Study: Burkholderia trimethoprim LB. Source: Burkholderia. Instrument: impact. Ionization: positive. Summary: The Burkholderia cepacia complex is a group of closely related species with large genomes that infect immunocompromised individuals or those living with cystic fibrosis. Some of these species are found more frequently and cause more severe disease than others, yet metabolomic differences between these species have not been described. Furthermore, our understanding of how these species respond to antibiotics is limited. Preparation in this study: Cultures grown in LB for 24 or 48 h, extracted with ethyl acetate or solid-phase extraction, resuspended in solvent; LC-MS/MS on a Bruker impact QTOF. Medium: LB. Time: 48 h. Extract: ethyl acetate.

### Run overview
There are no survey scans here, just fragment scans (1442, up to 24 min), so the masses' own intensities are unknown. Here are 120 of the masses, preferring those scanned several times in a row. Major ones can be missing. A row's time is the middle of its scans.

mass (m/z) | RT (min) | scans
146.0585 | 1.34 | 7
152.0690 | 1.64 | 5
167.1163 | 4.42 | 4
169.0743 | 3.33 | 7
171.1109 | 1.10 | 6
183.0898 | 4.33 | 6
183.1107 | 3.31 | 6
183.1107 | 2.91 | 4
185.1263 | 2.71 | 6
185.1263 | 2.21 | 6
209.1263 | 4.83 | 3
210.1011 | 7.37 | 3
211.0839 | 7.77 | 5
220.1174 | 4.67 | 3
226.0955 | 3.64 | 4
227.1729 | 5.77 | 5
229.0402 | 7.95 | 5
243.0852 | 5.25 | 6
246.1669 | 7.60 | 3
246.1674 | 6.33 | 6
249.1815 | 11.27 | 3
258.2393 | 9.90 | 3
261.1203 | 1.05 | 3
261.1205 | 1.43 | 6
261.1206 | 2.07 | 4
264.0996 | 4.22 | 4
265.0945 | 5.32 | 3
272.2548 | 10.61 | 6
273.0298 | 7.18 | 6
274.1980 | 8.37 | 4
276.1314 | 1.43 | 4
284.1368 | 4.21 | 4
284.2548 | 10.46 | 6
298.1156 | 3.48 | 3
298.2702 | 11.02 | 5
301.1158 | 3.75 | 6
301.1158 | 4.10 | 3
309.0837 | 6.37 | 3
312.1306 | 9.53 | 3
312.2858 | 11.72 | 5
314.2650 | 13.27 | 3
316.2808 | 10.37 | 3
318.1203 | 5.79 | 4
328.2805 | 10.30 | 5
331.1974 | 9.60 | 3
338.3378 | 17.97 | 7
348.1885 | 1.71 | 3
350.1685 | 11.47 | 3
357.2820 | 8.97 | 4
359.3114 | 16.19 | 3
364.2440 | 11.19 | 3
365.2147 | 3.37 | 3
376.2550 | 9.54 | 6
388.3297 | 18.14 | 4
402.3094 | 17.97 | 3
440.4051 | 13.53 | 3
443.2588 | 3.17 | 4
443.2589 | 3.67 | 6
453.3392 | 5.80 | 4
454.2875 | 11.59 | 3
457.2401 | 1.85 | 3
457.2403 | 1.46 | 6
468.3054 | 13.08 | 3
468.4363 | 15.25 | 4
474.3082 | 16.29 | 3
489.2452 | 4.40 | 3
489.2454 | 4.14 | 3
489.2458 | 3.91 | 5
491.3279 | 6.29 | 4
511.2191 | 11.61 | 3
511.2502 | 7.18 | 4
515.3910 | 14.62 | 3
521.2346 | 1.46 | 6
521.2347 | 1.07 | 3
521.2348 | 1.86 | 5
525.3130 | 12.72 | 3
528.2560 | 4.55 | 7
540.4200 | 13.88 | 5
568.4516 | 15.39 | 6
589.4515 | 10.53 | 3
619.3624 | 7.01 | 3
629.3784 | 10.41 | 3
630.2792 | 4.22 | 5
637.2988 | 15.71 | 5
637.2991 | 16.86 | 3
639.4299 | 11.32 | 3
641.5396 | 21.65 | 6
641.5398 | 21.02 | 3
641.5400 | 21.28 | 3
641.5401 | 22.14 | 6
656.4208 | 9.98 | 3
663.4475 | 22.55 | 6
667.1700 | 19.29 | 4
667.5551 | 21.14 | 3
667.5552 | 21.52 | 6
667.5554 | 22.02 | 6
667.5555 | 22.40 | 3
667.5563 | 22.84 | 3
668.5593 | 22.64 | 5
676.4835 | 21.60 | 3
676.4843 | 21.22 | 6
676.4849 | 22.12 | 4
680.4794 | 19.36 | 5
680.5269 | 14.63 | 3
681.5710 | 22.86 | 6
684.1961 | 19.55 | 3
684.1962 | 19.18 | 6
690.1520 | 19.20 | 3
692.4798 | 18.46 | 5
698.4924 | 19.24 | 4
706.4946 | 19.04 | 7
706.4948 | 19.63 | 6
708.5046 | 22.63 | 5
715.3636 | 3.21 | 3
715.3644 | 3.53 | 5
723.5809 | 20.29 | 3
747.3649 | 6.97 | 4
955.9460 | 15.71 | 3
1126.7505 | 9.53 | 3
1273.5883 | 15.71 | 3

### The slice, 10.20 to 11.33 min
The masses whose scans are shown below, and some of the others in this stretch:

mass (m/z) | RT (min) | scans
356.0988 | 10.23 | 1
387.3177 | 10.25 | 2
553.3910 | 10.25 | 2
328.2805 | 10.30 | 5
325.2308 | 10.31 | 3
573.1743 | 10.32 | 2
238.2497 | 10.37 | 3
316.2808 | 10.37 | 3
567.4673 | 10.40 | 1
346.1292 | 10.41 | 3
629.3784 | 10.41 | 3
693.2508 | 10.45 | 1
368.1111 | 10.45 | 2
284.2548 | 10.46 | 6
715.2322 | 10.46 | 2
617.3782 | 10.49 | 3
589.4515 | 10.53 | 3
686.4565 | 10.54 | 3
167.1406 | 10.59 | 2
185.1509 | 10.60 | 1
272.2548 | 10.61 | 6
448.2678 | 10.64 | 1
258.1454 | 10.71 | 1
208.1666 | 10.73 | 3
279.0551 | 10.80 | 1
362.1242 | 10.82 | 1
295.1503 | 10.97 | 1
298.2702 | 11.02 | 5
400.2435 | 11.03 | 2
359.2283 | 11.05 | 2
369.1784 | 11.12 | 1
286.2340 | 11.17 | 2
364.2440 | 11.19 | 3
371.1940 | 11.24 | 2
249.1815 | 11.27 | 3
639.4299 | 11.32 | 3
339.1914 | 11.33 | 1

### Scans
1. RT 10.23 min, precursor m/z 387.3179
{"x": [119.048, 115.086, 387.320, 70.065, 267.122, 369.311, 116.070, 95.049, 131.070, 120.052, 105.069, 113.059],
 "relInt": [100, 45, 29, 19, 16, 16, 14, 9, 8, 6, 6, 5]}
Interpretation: Ion formula probably C21H43N2O4+. Estimated probability 0.64.
Peaks:
- 70.065 C4H8N+
- 95.049 C6H7O+
- 105.069 C8H9+
- 113.059 C6H9O2+
- 115.086 C5H11N2O+
- 116.070 C5H10NO2+
- 119.048 C8H7O+
- 131.070 C6H11O3+
- 369.311 C21H41N2O3+ (H2O lost)
- 387.320 C21H43N2O4+ precursor

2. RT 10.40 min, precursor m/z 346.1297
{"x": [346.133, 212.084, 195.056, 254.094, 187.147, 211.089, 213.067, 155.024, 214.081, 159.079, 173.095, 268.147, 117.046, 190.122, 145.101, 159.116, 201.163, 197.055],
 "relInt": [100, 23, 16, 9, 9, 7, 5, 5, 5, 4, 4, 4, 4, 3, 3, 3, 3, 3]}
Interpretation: Candidate ion formulas, none certain: C18H21ClN3O2+ 0.14.

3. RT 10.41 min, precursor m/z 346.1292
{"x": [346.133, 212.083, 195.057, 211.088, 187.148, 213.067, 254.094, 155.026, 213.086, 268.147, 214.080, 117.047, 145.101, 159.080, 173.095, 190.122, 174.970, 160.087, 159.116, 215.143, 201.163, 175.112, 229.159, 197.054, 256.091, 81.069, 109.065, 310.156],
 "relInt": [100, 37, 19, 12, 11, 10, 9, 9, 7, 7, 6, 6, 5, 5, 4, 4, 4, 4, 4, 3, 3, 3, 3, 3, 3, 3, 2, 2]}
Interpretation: Probably not a sample metabolite as such: calcium adduct ion, CaC14H27N2O3Cl+. Estimated probability 0.55.

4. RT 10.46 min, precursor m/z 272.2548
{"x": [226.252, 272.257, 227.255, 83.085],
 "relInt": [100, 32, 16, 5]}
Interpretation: [M+H]+ of C16H33NO2; a weak lead is 2-aminohexadecanoic acid, CCCCCCCCCCCCCCC(N)C(=O)O or something close to it. Estimated probability 0.53. Likely class: Carboxylic acids and derivatives.
Peaks:
- 83.085 C6H11+
- 226.252 C15H32N+ (CH2O2 lost)
- 272.257 C16H34NO2+ precursor

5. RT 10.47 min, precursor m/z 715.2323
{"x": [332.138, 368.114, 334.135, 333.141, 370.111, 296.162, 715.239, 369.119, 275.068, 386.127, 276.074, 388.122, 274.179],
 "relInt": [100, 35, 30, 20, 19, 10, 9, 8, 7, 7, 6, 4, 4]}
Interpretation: No confident match or formula.

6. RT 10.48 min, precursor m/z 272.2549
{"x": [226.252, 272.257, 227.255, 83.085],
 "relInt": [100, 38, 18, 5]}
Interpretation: [M+H]+ of C16H33NO2; a weak lead is 2-aminohexadecanoic acid, CCCCCCCCCCCCCCC(N)C(=O)O or something close to it. Estimated probability 0.53. Likely class: Carboxylic acids and derivatives.
Peaks:
- 83.085 C6H11+
- 226.252 C15H32N+ (CH2O2 lost)
- 272.257 C16H34NO2+ precursor

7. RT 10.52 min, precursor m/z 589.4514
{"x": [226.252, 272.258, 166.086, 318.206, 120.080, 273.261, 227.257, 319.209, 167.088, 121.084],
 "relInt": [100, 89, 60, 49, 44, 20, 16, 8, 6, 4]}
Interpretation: Ion C35H61N2O5+, likely [M+H]+ of C35H60N2O5; structure open. Estimated probability 0.75.
Peaks:
- 120.080 C8H10N+
- 166.086 C9H12NO2+
- 226.252 C15H32N+
- 272.258 C16H34NO2+
- 318.206 C19H28NO3+

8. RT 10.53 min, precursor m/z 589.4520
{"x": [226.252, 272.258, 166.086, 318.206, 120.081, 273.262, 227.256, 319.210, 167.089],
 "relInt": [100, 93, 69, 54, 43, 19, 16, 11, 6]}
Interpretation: Ion C35H61N2O5+, likely [M+H]+ of C35H60N2O5; structure open. Estimated probability 0.75.
Peaks:
- 120.081 C8H10N+
- 166.086 C9H12NO2+
- 226.252 C15H32N+
- 272.258 C16H34NO2+
- 318.206 C19H28NO3+

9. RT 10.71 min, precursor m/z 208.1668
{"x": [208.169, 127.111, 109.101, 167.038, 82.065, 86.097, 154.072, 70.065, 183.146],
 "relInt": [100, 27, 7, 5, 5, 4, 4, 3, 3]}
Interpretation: Ion C13H22NO+, likely [M+H]+ of C13H21NO; structure open. Estimated probability 0.83.
Peaks:
- 70.065 C4H8N+
- 82.065 C5H8N+
- 86.097 C5H12N+
- 109.101 C8H13+ (C5H9NO lost)
- 127.111 C8H15O+ (C5H7N lost)
- 208.169 C13H22NO+ precursor

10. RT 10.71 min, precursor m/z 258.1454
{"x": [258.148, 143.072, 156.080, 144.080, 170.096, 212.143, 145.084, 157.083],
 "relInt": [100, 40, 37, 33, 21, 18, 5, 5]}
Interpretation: Candidate ion formulas, none certain: C11H20N3O4+ 0.20.

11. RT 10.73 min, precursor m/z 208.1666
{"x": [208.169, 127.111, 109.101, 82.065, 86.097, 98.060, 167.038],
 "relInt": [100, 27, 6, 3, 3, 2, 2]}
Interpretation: Ion C13H22NO+, likely [M+H]+ of C13H21NO; structure open. Estimated probability 0.84.
Peaks:
- 82.065 C5H8N+
- 86.097 C5H12N+
- 98.060 C5H8NO+
- 109.101 C8H13+ (C5H9NO lost)
- 127.111 C8H15O+ (C5H7N lost)
- 208.169 C13H22NO+ precursor

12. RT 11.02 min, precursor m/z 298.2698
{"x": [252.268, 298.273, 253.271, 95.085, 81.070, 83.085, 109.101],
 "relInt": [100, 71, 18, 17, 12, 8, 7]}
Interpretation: Low-mass fragments fit 95.085 C7H11+, 83.085 C6H11+, 81.070 C6H9+.

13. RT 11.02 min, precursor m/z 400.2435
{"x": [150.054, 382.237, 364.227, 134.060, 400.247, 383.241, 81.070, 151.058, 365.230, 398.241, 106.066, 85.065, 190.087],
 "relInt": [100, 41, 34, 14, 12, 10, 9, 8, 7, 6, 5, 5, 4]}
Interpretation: Ion C24H34NO4+, likely [M+H]+ of C24H33NO4; structure open. Estimated probability 0.88.
Ranked candidates for C24H33NO4 [M+H]+:
- 0.17 CC(=CCCC(C)=CCc1cc(C(=O)O)ccc1N)CCC=C(C)CCC(=O)O (in silico)
- 0.83 none of these
Peaks:
- 81.070 C6H9+
- 85.065 C5H9O+
- 106.066 C7H8N+
- 134.060 C8H8NO+
- 150.054 C8H8NO2+
- 190.087 C11H12NO2+
- 364.227 C24H30NO2+ (2 H2O lost)
- 382.237 C24H32NO3+ (H2O lost)

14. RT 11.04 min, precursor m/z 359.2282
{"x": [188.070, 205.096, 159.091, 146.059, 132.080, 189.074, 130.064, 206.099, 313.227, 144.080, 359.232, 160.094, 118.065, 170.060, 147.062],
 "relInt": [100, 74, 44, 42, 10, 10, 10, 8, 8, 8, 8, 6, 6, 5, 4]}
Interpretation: [M+H]+ of C21H30N2O3; a weak lead is C10:0 N-Acyl Tryptophan, CCCCCCCCCC(=O)NC(Cc1c[nH]c2ccccc12)C(=O)O or something close to it. Estimated probability 0.67.
Peaks:
- 118.065 C8H8N+
- 130.064 C9H8N+
- 132.080 C9H10N+
- 144.080 C10H10N+
- 146.059 C9H8NO+
- 159.091 C10H11N2+
- 170.060 C11H8NO+
- 188.070 C11H10NO2+
- 205.096 C11H13N2O2+
- 313.227 C20H29N2O+ (CH2O2 lost)
- 359.232 C21H31N2O3+ precursor

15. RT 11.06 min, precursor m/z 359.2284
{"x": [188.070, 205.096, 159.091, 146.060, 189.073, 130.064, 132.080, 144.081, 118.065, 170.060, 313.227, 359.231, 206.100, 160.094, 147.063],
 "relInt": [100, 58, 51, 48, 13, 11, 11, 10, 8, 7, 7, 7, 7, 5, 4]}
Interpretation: [M+H]+ of C21H30N2O3; a weak lead is C10:0 N-Acyl Tryptophan, CCCCCCCCCC(=O)NC(Cc1c[nH]c2ccccc12)C(=O)O or something close to it. Estimated probability 0.67.
Peaks:
- 118.065 C8H8N+
- 130.064 C9H8N+
- 132.080 C9H10N+
- 144.081 C10H10N+
- 146.060 C9H8NO+
- 159.091 C10H11N2+
- 170.060 C11H8NO+
- 188.070 C11H10NO2+
- 205.096 C11H13N2O2+
- 313.227 C20H29N2O+ (CH2O2 lost)
- 359.231 C21H31N2O3+ precursor

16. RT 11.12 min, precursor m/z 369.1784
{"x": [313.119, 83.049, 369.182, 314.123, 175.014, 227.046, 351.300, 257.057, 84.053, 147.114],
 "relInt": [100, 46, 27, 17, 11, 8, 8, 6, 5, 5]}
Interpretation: Ion formula probably C21H25N2O4+. Estimated probability 0.73.
Peaks:
- 83.049 C5H7O+
- 227.046 C12H7N2O3+
- 257.057 C13H9N2O4+
- 313.119 C17H17N2O4+ (C4H8 lost)
- 369.182 C21H25N2O4+ precursor

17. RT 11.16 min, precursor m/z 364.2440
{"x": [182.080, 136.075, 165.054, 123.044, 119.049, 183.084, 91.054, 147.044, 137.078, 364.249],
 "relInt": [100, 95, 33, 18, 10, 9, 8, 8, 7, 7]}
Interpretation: Likely N-Dodecanoyl-Tyrosine, CCCCCCCCCCCC(=O)NC(Cc1ccc(O)cc1)C(=O)O or a close isomer (C21H33NO4, [M+H]+). Estimated probability 0.84. Likely class: Carboxylic acids and derivatives.
Peaks:
- 91.054 C7H7+
- 119.049 C8H7O+
- 123.044 C7H7O2+
- 136.075 C8H10NO+
- 147.044 C9H7O2+
- 165.054 C9H9O3+
- 182.080 C9H12NO3+
- 364.249 C21H34NO4+ precursor

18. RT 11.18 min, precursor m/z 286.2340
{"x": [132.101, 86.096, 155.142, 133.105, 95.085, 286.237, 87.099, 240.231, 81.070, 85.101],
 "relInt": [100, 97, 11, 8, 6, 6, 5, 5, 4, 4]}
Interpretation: [M+H]+ of C16H31NO3; a weak lead is 2-(decanoylamino)hexanoic acid, CCCCCCCCCC(=O)NC(CCCC)C(=O)O or something close to it. Estimated probability 0.51.
Peaks:
- 81.070 C6H9+
- 85.101 C6H13+
- 86.096 C5H12N+
- 95.085 C7H11+
- 132.101 C6H14NO2+
- 155.142 C10H19O+
- 240.231 C15H30NO+ (CH2O2 lost)
- 286.237 C16H32NO3+ precursor

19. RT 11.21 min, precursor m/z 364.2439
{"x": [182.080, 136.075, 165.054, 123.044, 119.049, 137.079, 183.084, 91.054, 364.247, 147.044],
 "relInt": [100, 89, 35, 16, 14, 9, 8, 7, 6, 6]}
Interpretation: Likely N-Dodecanoyl-Tyrosine, CCCCCCCCCCCC(=O)NC(Cc1ccc(O)cc1)C(=O)O or a close isomer (C21H33NO4, [M+H]+). Estimated probability 0.84. Likely class: Carboxylic acids and derivatives.
Peaks:
- 91.054 C7H7+
- 119.049 C8H7O+
- 123.044 C7H7O2+
- 136.075 C8H10NO+
- 147.044 C9H7O2+
- 165.054 C9H9O3+
- 182.080 C9H12NO3+
- 364.247 C21H34NO4+ precursor

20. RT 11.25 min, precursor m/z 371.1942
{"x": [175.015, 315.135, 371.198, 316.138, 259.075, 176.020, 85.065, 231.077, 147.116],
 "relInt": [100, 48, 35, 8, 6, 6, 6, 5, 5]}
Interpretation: Candidate ion formulas, none certain: C21H27N2O4+ 0.11.

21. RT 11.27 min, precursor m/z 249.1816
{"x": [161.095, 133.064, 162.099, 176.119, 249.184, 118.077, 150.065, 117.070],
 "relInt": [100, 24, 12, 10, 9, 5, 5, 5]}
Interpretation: Ion C16H25O2+, likely [M+H]+ of C16H24O2; structure open. Estimated probability 0.89.
Peaks:
- 117.070 C9H9+
- 133.064 C9H9O+
- 161.095 C11H13O+ (C5H12O lost)
- 249.184 C16H25O2+ precursor

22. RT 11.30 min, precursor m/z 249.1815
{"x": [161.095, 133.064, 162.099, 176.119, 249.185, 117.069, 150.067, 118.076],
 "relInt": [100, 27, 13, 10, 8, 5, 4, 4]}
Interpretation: No confident match or formula.

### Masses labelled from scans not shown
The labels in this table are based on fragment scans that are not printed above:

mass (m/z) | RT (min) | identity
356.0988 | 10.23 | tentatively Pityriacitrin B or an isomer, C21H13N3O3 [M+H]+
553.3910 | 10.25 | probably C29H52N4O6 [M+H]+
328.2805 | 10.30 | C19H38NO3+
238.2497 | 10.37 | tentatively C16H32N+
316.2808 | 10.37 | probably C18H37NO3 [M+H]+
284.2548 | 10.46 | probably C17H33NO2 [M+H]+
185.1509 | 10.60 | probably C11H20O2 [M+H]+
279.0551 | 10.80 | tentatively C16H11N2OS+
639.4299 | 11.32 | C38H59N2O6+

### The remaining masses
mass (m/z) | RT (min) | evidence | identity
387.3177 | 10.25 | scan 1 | tentatively C21H43N2O4+
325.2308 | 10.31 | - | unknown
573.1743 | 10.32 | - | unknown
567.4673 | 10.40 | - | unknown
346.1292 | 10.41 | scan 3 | probably a calcium adduct ion
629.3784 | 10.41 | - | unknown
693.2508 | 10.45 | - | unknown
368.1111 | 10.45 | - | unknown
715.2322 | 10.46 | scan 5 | unknown
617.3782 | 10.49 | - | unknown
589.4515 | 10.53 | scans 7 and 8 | probably C35H60N2O5 [M+H]+
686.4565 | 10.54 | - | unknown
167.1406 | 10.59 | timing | probably [M+H-H2O]+ of the molecule that gives 185.1509 (C11H20O2)
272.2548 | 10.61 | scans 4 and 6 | tentatively 2-aminohexadecanoic acid or an isomer, C16H33NO2 [M+H]+
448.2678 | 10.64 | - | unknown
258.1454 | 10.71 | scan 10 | unknown
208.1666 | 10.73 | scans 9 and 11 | probably C13H21NO [M+H]+
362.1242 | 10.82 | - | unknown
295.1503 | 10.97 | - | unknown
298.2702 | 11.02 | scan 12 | unknown
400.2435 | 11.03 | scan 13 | probably C24H33NO4 [M+H]+
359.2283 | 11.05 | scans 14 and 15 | tentatively C10:0 N-Acyl Tryptophan or an isomer, C21H30N2O3 [M+H]+
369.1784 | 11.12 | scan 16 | tentatively C21H25N2O4+
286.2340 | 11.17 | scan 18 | tentatively 2-(decanoylamino)hexanoic acid or an isomer, C16H31NO3 [M+H]+
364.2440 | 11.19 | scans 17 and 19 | likely N-Dodecanoyl-Tyrosine or an isomer, C21H33NO4 [M+H]+
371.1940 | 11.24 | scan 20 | unknown
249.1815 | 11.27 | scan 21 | probably C16H24O2 [M+H]+
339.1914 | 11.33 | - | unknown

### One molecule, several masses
- At 10.60 min, 2 masses probably come from one molecule, C11H20O2: 185.1509 [M+H]+ and 167.1406 [M+H-H2O]+.